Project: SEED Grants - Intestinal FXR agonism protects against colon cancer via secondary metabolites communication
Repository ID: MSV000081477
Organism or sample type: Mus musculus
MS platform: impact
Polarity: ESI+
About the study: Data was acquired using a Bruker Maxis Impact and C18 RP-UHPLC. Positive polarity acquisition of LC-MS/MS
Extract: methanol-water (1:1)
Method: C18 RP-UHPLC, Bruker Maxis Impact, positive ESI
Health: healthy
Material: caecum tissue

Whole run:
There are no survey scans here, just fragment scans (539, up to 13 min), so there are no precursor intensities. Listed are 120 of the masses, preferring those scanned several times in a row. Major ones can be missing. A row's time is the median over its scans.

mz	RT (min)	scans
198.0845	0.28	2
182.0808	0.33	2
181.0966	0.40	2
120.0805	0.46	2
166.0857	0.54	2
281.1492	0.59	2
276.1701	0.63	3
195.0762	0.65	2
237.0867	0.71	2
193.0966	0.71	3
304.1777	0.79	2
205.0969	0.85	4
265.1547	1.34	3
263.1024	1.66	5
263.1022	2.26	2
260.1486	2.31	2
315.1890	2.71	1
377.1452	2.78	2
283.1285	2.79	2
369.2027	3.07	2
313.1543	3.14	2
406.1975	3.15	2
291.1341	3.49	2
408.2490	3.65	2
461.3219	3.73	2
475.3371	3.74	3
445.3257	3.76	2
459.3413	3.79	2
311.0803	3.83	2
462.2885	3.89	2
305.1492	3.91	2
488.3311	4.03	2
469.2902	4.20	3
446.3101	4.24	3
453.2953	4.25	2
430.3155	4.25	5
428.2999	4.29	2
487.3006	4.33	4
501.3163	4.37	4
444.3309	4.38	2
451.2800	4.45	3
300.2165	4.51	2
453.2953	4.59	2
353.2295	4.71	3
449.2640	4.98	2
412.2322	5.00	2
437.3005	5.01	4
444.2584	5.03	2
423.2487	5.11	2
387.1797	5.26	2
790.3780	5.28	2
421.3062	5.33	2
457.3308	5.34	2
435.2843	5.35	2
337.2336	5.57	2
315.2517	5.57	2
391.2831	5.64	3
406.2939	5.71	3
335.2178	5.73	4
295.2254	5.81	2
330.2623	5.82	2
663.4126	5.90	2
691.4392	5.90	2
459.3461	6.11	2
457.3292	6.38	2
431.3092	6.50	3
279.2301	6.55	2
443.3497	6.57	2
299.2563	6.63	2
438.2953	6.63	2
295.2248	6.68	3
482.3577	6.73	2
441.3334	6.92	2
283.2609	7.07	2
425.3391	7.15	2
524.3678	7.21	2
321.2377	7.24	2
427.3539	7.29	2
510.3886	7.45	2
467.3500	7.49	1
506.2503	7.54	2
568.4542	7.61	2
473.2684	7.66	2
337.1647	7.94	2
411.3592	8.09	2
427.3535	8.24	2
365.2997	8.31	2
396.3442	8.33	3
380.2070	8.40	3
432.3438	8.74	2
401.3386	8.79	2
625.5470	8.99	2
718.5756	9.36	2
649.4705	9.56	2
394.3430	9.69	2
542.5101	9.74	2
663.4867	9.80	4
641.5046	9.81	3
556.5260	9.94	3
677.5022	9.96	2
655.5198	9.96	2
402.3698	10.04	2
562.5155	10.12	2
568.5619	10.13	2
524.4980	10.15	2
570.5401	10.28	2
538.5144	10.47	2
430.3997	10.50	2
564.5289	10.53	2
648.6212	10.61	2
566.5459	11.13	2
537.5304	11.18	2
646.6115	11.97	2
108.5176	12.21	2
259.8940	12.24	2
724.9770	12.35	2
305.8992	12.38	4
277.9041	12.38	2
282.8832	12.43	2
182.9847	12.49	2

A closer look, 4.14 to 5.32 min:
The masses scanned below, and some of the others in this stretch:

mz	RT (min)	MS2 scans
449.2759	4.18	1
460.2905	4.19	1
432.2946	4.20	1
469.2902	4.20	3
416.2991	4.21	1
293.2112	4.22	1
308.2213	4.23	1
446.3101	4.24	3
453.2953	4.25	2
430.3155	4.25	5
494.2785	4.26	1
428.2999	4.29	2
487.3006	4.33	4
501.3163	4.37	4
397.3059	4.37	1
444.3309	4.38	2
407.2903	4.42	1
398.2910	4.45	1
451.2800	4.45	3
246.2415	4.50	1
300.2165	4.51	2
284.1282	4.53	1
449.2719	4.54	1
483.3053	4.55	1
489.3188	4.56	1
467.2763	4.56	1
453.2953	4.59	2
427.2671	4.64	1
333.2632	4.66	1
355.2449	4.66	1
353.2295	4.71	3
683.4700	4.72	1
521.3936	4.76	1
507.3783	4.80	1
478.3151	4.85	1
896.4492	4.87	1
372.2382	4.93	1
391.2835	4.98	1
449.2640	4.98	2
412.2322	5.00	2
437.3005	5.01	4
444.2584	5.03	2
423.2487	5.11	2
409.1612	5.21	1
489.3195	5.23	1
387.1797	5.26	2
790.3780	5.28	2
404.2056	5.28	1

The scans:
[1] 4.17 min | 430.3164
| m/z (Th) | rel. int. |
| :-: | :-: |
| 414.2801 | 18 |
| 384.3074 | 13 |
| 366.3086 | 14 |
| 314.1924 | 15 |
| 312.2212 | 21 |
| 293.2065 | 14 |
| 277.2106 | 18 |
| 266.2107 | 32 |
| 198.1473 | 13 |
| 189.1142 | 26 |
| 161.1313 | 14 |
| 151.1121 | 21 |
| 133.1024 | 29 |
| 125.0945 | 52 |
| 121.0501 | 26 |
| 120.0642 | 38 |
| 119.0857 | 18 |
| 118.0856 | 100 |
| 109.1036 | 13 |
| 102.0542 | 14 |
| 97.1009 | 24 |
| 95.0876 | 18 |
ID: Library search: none. Candidate ion formulas, none certain: C23H44NO6+ 0.66. If right, neutral C23H43NO6, [M+H]+. Under C23H44NO6+: assigned product ions: 414.2801 C22H40NO6+, 384.3074 C22H42NO4+, 314.1924 C16H28NO5+, 266.2107 C16H28NO2+, 198.1473 C11H20NO2+, 161.1313 C12H17+, 151.1121 C10H15O+, 125.0945 C8H13O+, 121.0501 C4H9O4+, 120.0642 C4H10NO3+, 119.0857 C9H11+, 118.0856 C5H12NO2+, 102.0542 C4H8NO2+, 97.1009 C7H13+.

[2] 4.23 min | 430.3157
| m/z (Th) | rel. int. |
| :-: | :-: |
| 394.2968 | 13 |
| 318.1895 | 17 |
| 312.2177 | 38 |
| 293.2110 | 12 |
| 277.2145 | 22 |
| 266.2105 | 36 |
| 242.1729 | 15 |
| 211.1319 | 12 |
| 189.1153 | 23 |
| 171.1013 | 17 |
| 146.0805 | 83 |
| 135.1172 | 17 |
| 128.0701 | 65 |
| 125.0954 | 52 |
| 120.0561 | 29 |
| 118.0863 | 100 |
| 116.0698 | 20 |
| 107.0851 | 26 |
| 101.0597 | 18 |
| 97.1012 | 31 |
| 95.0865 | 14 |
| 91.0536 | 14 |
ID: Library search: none. Candidate ion formulas, none certain: C23H44NO6+ 0.59. Under C23H44NO6+: fragments: 318.1895 C15H28NO6+, 312.2177 C17H30NO4+, 266.2105 C16H28NO2+, 242.1729 C13H24NO3+, 211.1319 C12H19O3+, 171.1013 C9H15O3+, 146.0805 C6H12NO3+, 135.1172 C10H15+, 128.0701 C6H10NO2+, 125.0954 C8H13O+, 118.0863 C5H12NO2+, 116.0698 C5H10NO2+, 107.0851 C8H11+, 101.0597 C5H9O2+, 97.1012 C7H13+, 95.0865 C7H11+, 91.0536 C7H7+. Neutral losses: 2 H2O to 394.2968.

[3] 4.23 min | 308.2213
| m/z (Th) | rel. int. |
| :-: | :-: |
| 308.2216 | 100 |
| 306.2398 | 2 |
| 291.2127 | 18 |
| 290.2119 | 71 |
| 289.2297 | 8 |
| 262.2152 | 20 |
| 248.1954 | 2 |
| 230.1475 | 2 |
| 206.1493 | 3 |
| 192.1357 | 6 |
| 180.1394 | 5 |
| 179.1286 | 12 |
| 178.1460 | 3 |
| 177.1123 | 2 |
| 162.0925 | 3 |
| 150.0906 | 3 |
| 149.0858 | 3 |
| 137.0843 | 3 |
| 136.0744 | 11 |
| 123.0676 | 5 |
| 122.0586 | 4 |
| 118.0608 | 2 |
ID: C18H30NO3+; most likely C18H29NO3 as [M+H]+. No structure assigned.
Annotated peaks:
  122.0586 C7H8NO+
  136.0744 C8H10NO+
  150.0906 C9H12NO+
  192.1357 C12H18NO+
  262.2152 C17H28NO+ (CH2O2 lost)
  290.2119 C18H28NO2+ (H2O lost)
  308.2216 C18H30NO3+ (precursor)

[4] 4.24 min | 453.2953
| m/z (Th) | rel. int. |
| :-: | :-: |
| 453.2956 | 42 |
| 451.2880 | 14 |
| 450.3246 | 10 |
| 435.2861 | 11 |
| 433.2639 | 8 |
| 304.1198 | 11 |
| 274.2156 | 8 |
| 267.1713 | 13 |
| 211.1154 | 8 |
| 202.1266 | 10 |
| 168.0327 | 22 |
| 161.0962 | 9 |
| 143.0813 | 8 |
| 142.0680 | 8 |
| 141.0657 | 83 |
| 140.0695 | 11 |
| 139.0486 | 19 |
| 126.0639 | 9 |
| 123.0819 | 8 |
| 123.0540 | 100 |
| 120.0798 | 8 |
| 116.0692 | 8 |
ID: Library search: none. No formula scored well. Neutral losses: H2O to 435.2861. Fragments with one fitting formula: 116.0692 C5H10NO2+.

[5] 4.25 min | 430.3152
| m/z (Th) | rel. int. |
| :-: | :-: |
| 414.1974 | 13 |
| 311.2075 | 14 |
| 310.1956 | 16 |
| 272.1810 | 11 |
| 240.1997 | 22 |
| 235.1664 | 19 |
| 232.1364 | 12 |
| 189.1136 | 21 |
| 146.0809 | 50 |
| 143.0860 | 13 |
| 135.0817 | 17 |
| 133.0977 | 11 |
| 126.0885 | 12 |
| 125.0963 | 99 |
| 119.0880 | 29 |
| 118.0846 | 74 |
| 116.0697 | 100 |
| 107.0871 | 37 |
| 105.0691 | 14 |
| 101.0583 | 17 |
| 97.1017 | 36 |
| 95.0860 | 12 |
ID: Best ion formula, uncertain: C23H44NO6+.
Annotated peaks:
  95.0860 C7H11+
  97.1017 C7H13+
  101.0583 C5H9O2+
  105.0691 C8H9+
  116.0697 C5H10NO2+
  118.0846 C5H12NO2+
  125.0963 C8H13O+
  143.0860 C11H11+
  146.0809 C6H12NO3+
  235.1664 C15H23O2+

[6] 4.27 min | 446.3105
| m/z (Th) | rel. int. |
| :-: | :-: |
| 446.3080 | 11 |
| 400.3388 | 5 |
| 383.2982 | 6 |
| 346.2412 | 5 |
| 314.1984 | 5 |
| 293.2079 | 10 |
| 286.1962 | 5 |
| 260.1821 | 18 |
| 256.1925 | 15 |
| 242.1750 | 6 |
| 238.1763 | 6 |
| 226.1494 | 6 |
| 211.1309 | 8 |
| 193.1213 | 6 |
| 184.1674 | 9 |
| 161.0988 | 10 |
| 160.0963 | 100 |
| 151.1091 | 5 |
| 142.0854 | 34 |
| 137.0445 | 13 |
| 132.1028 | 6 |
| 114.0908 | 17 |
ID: Best ion formula, uncertain: C23H44NO7+.
Annotated peaks:
  114.0908 C6H12NO+
  137.0445 C4H9O5+
  142.0854 C7H12NO2+
  160.0963 C7H14NO3+
  184.1674 C11H22NO+
  193.1213 C12H17O2+
  211.1309 C12H19O3+
  242.1750 C13H24NO3+
  260.1821 C13H26NO4+
  446.3080 C23H44NO7+ (precursor)

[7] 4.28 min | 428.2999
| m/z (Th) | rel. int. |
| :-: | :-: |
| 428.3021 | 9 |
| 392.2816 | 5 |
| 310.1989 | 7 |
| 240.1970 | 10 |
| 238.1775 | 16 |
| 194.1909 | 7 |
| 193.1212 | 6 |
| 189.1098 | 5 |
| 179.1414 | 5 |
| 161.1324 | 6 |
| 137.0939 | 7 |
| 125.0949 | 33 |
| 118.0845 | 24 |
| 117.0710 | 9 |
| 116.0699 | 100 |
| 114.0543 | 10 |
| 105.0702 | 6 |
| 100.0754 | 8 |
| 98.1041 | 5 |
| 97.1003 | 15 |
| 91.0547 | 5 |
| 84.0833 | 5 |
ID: Best ion formula, uncertain: C23H42NO6+.
Annotated peaks:
  91.0547 C7H7+
  97.1003 C7H13+
  100.0754 C5H10NO+
  105.0702 C8H9+
  114.0543 C5H8NO2+
  116.0699 C5H10NO2+
  118.0845 C5H12NO2+
  125.0949 C8H13O+
  161.1324 C12H17+
  179.1414 C12H19O+
  189.1098 C9H17O4+
  193.1212 C12H17O2+
  194.1909 C13H24N+
  238.1775 C14H24NO2+
  310.1989 C17H28NO4+
  428.3021 C23H42NO6+ (precursor)

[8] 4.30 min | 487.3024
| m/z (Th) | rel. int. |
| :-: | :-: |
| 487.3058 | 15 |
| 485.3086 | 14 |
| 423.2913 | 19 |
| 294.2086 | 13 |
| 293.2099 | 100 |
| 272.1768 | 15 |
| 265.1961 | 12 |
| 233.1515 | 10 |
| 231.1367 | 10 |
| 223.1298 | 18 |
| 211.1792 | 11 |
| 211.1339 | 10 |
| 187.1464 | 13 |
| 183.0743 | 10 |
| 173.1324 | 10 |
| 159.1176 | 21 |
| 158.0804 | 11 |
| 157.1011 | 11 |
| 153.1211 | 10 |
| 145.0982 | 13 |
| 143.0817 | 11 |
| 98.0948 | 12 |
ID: Best ion formula, uncertain: C29H43O6+. This scan alone may not settle the call.
Annotated peaks:
  157.1011 C12H13+
  173.1324 C13H17+
  187.1464 C14H19+
  223.1298 C13H19O3+
  231.1367 C15H19O2+
  233.1515 C15H21O2+
  265.1961 C20H25+
  293.2099 C18H29O3+
  487.3058 C29H43O6+ (precursor)

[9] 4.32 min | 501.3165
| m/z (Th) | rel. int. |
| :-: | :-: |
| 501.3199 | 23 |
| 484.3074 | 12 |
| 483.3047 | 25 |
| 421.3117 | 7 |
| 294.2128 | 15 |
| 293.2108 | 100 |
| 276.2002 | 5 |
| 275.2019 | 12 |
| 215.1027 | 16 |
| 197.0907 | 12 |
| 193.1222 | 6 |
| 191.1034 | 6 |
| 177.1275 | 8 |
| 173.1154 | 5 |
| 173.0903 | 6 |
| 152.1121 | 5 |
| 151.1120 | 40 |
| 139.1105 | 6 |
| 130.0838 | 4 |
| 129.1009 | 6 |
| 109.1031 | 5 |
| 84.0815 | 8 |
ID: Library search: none. No formula scored well. Neutral losses: H2O to 483.3047. Fragments with one fitting formula: 151.1120 C10H15O+, 84.0815 C5H10N+.

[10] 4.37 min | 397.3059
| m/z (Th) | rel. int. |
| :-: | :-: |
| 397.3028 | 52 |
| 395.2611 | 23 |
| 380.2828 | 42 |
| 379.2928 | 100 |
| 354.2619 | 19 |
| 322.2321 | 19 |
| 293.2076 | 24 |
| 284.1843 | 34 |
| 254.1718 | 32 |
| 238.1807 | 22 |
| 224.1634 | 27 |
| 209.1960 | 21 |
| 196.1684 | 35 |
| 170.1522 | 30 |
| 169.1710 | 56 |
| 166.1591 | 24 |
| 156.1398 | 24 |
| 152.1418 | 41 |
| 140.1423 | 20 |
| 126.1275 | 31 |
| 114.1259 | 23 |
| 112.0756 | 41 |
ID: Best ion formula, uncertain: C22H41N2O4+.
Annotated peaks:
  112.0756 C6H10NO+
  114.1259 C7H16N+
  126.1275 C8H16N+
  140.1423 C9H18N+
  152.1418 C10H18N+
  166.1591 C11H20N+
  170.1522 C10H20NO+
  196.1684 C12H22NO+
  224.1634 C13H22NO2+
  238.1807 C14H24NO2+
  254.1718 C14H24NO3+
  284.1843 C15H26NO4+
  293.2076 C18H29O3+
  354.2619 C20H36NO4+ (C2H5N lost)
  379.2928 C22H39N2O3+ (H2O lost)
  397.3028 C22H41N2O4+ (precursor)

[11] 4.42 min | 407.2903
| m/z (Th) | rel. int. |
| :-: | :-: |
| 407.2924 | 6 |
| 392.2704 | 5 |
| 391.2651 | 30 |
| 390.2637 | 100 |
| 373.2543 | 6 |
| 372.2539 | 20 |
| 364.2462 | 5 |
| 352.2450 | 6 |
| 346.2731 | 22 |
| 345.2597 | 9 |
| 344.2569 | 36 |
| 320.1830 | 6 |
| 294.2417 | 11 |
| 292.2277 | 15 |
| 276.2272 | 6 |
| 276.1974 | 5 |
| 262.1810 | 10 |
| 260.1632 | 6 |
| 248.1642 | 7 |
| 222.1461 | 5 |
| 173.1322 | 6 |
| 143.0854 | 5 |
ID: Best ion formula, uncertain: C23H39N2O4+.
Annotated peaks:
  143.0854 C11H11+
  173.1322 C13H17+
  222.1461 C13H20NO2+
  248.1642 C15H22NO2+
  260.1632 C16H22NO2+
  262.1810 C16H24NO2+
  292.2277 C18H30NO2+
  294.2417 C18H32NO2+
  320.1830 C18H26NO4+ (C5H13N lost)
  344.2569 C22H34NO2+ (CH5NO2 lost)
  346.2731 C22H36NO2+ (CH3NO2 lost)
  352.2450 C20H34NO4+ (C3H5N lost)
  364.2462 C21H34NO4+ (C2H5N lost)
  372.2539 C23H34NO3+ (H2O + NH3 lost)
  390.2637 C23H36NO4+ (NH3 lost)
  407.2924 C23H39N2O4+ (precursor)

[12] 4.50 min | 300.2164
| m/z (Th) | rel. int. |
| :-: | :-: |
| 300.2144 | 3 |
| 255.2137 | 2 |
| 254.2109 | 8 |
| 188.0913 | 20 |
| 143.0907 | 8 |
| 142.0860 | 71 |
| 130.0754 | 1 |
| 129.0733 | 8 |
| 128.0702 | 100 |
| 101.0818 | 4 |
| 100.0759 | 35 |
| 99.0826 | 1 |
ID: C16H30NO4+; most likely C16H29NO4 as [M+H]+. No structure assigned.
Annotated peaks:
  100.0759 C5H10NO+
  128.0702 C6H10NO2+
  142.0860 C7H12NO2+
  188.0913 C8H14NO4+
  254.2109 C15H28NO2+ (CH2O2 lost)
  300.2144 C16H30NO4+ (precursor)
Possible structures for C16H29NO4 [M+H]+ (probability):
  22% 4-(2-ethylhexoxy)-4-oxo-2-pyrrolidin-1-ylbutanoic acid, CCCCC(CC)COC(=O)CC(C(=O)O)N1CCCC1
  8% CCCCC(CC)COC(=O)CCN1CCCC1C(=O)O (in silico)
  70% none of these

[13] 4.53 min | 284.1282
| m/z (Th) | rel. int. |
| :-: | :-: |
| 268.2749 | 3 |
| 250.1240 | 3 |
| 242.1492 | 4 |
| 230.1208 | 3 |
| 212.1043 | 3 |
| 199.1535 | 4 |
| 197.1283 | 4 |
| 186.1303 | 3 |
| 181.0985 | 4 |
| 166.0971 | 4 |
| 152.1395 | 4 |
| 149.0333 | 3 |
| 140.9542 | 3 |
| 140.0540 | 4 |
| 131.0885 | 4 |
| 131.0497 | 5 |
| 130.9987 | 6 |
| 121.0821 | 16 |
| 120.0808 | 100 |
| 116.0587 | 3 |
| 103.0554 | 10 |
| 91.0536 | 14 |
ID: Tentatively O=C(Cc1ccccc1)NC(Cc1ccccc1)C(=O)O (C17H17NO3, [M+H]+).
Annotated peaks:
  91.0536 C7H7+
  120.0808 C8H10N+
  131.0497 C9H7O+
Possible structures for C17H17NO3 [M+H]+ (probability):
  55% O=C(Cc1ccccc1)NC(Cc1ccccc1)C(=O)O
  45% none of these

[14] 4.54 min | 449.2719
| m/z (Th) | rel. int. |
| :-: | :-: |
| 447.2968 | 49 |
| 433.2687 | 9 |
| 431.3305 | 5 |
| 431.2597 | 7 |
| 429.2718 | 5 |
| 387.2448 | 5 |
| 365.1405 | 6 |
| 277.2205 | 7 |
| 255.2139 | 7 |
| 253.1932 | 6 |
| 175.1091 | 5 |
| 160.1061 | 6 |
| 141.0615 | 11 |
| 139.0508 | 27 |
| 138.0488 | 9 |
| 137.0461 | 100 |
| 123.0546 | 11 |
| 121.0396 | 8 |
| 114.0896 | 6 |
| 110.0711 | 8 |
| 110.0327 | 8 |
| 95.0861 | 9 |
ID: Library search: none. No formula scored well. Fragments with one fitting formula: 160.1061 C6H14N3O2+, 95.0861 C7H11+.

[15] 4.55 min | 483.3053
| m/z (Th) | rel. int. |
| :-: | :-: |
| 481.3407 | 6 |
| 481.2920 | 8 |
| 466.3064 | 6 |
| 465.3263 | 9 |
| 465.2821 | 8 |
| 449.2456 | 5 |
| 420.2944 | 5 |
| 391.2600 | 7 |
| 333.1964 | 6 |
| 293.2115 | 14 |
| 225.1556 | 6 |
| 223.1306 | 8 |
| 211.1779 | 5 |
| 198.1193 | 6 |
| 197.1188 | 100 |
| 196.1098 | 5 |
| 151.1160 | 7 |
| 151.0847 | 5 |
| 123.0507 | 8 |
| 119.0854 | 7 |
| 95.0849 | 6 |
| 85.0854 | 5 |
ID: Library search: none. No formula scored well. Fragments with one fitting formula: 119.0854 C9H11+, 95.0849 C7H11+.

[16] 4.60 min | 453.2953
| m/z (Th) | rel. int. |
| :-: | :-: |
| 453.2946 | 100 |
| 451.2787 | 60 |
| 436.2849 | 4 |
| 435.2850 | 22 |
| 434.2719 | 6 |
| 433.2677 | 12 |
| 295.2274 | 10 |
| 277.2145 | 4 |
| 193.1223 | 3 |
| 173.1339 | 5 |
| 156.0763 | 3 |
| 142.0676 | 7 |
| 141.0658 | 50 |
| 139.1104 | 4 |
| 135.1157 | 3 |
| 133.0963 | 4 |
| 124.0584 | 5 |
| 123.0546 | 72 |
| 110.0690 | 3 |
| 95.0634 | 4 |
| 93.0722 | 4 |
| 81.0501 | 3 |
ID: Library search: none. Candidate ion formulas, none certain: C24H41N2O6+ 0.68. If right, neutral C24H40N2O6, [M+H]+. Under C24H41N2O6+: assigned ions: 435.2850 C24H39N2O5+, 277.2145 C18H29O2+, 193.1223 C12H17O2+, 141.0658 C6H9N2O2+, 139.1104 C9H15O+, 135.1157 C10H15+, 133.0963 C5H13N2O2+, 123.0546 C6H7N2O+. Neutral losses: H2O to 435.2850.

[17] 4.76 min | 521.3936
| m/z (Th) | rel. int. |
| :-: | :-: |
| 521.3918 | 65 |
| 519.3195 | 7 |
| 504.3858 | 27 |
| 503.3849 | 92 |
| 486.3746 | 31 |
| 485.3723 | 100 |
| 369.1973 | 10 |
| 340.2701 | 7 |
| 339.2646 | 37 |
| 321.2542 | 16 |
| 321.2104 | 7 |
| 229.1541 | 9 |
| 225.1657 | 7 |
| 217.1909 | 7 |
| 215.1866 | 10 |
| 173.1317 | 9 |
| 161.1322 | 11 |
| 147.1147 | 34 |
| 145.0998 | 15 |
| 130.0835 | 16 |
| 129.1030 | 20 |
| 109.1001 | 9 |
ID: C30H52N2O5, [M+H]+: Lys-DCA or an isomer (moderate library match). CC(CCC(=O)NC(CCCCN)C(=O)O)C1CCC2C3CCC4CC(O)CCC4(C)C3CC(O)C12C The spectrum does not separate it from Lys-CDCA (CC(CCC(=O)NC(CCCCN)C(=O)O)C1CCC2C3C(O)CC4CC(O)CCC4(C)C3CCC12C).
Annotated peaks:
  109.1001 C8H13+
  129.1030 C6H13N2O+
  147.1147 C11H15+
  161.1322 C12H17+
  485.3723 C30H49N2O3+ (2 H2O lost)
  503.3849 C30H51N2O4+ (H2O lost)
  521.3918 C30H53N2O5+ (precursor)

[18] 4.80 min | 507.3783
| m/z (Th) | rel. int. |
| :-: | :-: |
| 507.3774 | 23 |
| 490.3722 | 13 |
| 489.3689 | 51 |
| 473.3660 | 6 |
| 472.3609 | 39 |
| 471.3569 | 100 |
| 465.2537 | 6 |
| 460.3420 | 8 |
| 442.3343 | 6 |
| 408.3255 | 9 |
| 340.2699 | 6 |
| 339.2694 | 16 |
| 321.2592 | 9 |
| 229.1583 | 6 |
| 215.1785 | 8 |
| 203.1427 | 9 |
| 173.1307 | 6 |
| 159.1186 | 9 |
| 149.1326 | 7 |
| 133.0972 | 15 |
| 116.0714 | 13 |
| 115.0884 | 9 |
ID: C29H51N2O5+; most likely C29H50N2O5 as [M+H]+. No structure assigned.
Annotated peaks:
  116.0714 C5H10NO2+
  133.0972 C5H13N2O2+
  149.1326 C11H17+
  173.1307 C13H17+
  203.1427 C14H19O+
  215.1785 C16H23+
  229.1583 C16H21O+
  321.2592 C17H37O5+
  408.3255 C28H42NO+
  460.3420 C28H46NO4+ (CH5NO lost)
  471.3569 C29H47N2O3+ (2 H2O lost)
  489.3689 C29H49N2O4+ (H2O lost)
  507.3774 C29H51N2O5+ (precursor)
Possible structures for C29H50N2O5 [M+H]+ (probability):
  5% CC(CCC(=O)NCCCC(N)C(=O)O)C1CCC2C3CC(O)C4CC(O)CCC4(C)C3CCC12C (in silico)
  3% Ornithine-DCA, CC(CCC(=O)NC(CCCN)C(=O)O)C1CCC2C3CCC4CC(O)CCC4(C)C3CC(O)C12C (in silico)
  3% CC(CCC(=O)NCCCC(N)C(=O)O)C1CCC2C3CCC4CC(O)CCC4(C)C3CC(O)C12C (in silico)
  89% none of these

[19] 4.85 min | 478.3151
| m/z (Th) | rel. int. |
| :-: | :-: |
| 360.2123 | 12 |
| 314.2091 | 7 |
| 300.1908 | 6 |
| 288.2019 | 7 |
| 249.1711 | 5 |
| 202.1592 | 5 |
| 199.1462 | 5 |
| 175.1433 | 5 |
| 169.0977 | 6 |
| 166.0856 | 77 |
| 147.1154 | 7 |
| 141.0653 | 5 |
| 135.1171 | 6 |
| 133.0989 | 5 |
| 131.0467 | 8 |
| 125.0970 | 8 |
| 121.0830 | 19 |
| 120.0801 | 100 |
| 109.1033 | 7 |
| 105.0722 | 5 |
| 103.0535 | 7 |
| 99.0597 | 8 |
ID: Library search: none. No formula scored well. Fragments with one fitting formula: 135.1171 C10H15+, 120.0801 C8H10N+, 103.0535 C8H7+. Commonly read as 120.0801 (phenylalanine immonium), though other structures fit.

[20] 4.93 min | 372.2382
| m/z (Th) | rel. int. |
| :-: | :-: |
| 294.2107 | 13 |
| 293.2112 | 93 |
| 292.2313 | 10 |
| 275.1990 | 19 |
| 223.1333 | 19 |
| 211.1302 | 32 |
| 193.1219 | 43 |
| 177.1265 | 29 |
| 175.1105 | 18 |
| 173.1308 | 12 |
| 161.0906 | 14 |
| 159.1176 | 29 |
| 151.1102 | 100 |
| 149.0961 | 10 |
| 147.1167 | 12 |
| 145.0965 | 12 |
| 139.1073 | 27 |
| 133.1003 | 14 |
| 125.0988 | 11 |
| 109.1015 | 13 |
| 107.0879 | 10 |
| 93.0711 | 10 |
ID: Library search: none. No formula scored well. Fragments with one fitting formula: 161.0906 C6H13N2O3+, 147.1167 C11H15+, 133.1003 C10H13+, 109.1015 C8H13+.

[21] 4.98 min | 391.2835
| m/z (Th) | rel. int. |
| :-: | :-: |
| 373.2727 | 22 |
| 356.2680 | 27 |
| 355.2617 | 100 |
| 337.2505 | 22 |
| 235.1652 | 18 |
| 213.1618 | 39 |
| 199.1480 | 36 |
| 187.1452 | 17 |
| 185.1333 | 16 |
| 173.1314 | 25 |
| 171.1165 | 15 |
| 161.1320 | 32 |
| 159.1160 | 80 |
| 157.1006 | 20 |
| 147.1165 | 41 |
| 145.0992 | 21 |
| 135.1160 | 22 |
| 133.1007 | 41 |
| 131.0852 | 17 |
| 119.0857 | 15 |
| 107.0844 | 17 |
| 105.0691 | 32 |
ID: C24H39O4+; most likely C24H38O4 as [M+H]+. No structure assigned.
Annotated peaks:
  105.0691 C8H9+
  107.0844 C8H11+
  119.0857 C9H11+
  131.0852 C10H11+
  133.1007 C10H13+
  135.1160 C10H15+
  145.0992 C11H13+
  147.1165 C11H15+
  157.1006 C12H13+
  159.1160 C12H15+
  161.1320 C12H17+
  171.1165 C13H15+
  173.1314 C13H17+
  199.1480 C15H19+
  213.1618 C16H21+
  337.2505 C24H33O+ (3 H2O lost)
  355.2617 C24H35O2+ (2 H2O lost)
  373.2727 C24H37O3+ (H2O lost)
Possible structures (probability):
  16% CC(CCC(=O)O)C1CCC2C3CC(=O)C4CC(O)CCC4(C)C3CCC12C as [M+H]+
  6% 3beta,7beta-Dihydroxychol-5-en-24-oic Acid, CC(CCC(=O)O)C1CCC2C3C(O)C=C4CC(O)CCC4(C)C3CCC12C as [M+H]+
  4% Muricholic acid, CC(CCC(=O)O)C1CCC2C3C(O)C(O)C4CC(O)CCC4(C)C3CCC12C as [M+H-H2O]+
  4% 12alpha-hydroxy-3-oxo-5beta-cholan-24-oate, CC(CCC(=O)O)C1CCC2C3CCC4CC(=O)CCC4(C)C3CC(O)C12C as [M+H]+
  70% none of these

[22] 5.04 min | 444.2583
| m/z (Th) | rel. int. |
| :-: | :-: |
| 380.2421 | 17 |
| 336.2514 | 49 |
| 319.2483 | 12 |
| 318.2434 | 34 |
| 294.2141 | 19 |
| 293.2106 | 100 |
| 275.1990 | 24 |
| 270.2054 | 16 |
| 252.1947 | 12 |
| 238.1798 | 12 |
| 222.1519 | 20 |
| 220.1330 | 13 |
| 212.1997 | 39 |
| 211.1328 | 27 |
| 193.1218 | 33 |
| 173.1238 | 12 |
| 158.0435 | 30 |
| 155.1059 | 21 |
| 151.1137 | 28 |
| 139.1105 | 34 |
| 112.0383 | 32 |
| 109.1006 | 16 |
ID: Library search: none. Candidate ion formulas, none certain: C22H38NO8+ 0.42. Neutral losses: CH2O2 + H2O to 380.2421. Fragments with one fitting formula: 109.1006 C8H13+.

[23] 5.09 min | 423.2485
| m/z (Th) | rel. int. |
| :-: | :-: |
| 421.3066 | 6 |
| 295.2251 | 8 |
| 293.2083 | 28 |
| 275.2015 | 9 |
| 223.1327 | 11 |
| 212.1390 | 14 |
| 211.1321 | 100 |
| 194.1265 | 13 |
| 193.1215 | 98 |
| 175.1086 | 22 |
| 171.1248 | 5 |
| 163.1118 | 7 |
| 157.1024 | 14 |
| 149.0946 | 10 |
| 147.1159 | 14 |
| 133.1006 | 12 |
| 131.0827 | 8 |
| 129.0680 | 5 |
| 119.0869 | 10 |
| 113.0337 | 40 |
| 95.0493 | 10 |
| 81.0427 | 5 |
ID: Best ion formula, uncertain: C22H35N2O6+.
Annotated peaks:
  95.0493 C6H7O+
  113.0337 C4H5N2O2+
  129.0680 C10H9+
  133.1006 C10H13+
  147.1159 C11H15+
  149.0946 C10H13O+
  163.1118 C11H15O+
  193.1215 C12H17O2+
  211.1321 C12H19O3+
  223.1327 C13H19O3+
  275.2015 C18H27O2+
  295.2251 C18H31O3+
Possible structures for C22H34N2O6 [M+H]+ (probability):
  16% COC(=O)C12CC3CC(C1)C(OC(=O)N1CCC(NC(=O)OC(C)(C)C)C1)C(C3)C2
  84% none of these

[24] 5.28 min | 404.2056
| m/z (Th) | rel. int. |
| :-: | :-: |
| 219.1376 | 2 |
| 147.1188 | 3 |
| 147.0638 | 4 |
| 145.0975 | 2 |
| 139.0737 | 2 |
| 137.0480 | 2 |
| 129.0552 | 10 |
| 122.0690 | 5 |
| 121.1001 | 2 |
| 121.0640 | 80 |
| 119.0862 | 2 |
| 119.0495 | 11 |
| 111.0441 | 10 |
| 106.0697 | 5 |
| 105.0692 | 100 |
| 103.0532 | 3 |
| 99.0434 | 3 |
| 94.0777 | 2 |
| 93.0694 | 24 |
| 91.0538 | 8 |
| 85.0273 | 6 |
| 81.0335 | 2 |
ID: C22H30NO6+; most likely C22H26O6 as [M+NH4]+. No structure assigned.
Annotated peaks:
  85.0273 C4H5O2+
  91.0538 C7H7+
  93.0694 C7H9+
  105.0692 C8H9+
  111.0441 C6H7O2+
  119.0495 C8H7O+
  121.0640 C8H9O+
  129.0552 C6H9O3+
Possible structures for C22H26O6 [M+NH4]+ (probability):
  47% Cc1ccc(C2OC3COC(c4ccc(C)cc4)OC3C(C(O)CO)O2)cc1
  9% Cc1ccc(C2OCC(C(O)C(O)C3COC(c4ccc(C)cc4)O3)O2)cc1
  4% Cc1ccccc1C1OC2COC(c3ccccc3C)OC2C(C(O)CO)O1
  3% Cc1ccc(C2OCC(C3OC(c4ccc(C)cc4)OC3C(O)CO)O2)cc1
  37% none of these

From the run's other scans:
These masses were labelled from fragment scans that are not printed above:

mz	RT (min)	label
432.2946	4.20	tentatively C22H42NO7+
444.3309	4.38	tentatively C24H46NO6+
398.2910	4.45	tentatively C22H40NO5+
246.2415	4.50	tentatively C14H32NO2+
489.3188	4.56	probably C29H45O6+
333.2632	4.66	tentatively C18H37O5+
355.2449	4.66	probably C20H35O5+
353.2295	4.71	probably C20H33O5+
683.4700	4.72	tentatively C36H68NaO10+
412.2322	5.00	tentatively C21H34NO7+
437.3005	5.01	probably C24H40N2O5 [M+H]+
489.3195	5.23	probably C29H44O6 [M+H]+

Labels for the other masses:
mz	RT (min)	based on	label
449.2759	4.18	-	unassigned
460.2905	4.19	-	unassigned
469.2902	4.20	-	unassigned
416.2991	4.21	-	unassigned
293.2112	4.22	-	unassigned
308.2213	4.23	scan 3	probably C18H29NO3 [M+H]+
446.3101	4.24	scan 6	tentatively C23H44NO7+
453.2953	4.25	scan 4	unassigned
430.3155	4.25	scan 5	tentatively C23H44NO6+
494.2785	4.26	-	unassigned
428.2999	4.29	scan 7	tentatively C23H42NO6+
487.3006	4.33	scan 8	tentatively C29H43O6+
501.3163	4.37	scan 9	unassigned
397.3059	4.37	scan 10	tentatively C22H41N2O4+
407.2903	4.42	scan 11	tentatively C23H39N2O4+
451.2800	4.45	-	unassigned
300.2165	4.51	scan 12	probably C16H29NO4 [M+H]+
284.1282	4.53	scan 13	tentatively O=C(Cc1ccccc1)NC(Cc1ccccc1)C(=O)O, C17H17NO3 [M+H]+
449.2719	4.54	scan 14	unassigned
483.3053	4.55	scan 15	unassigned
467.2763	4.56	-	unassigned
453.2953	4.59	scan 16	unassigned
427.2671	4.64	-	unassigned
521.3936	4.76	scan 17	tentatively Lys-DCA or an isomer, C30H52N2O5 [M+H]+
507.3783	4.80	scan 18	probably C29H50N2O5 [M+H]+
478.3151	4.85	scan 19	unassigned
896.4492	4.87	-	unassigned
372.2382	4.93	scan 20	unassigned
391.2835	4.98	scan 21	probably C24H38O4 [M+H]+
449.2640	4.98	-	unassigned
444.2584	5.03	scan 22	unassigned
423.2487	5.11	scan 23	tentatively C22H35N2O6+
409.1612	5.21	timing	probably [M+Na]+ of the molecule that gives 404.2056 (C22H26O6)
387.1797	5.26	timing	probably [M+H]+ of the molecule that gives 404.2056 (C22H26O6)
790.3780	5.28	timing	probably [2M+NH4]+ of the molecule that gives 404.2056 (C22H26O6)
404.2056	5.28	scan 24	probably C22H26O6 [M+NH4]+

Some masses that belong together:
- At 5.28 min, 4 masses probably come from one molecule, C22H26O6: 404.2056 [M+NH4]+, 387.1797 [M+H]+, 409.1612 [M+Na]+ and 790.3780 [2M+NH4]+.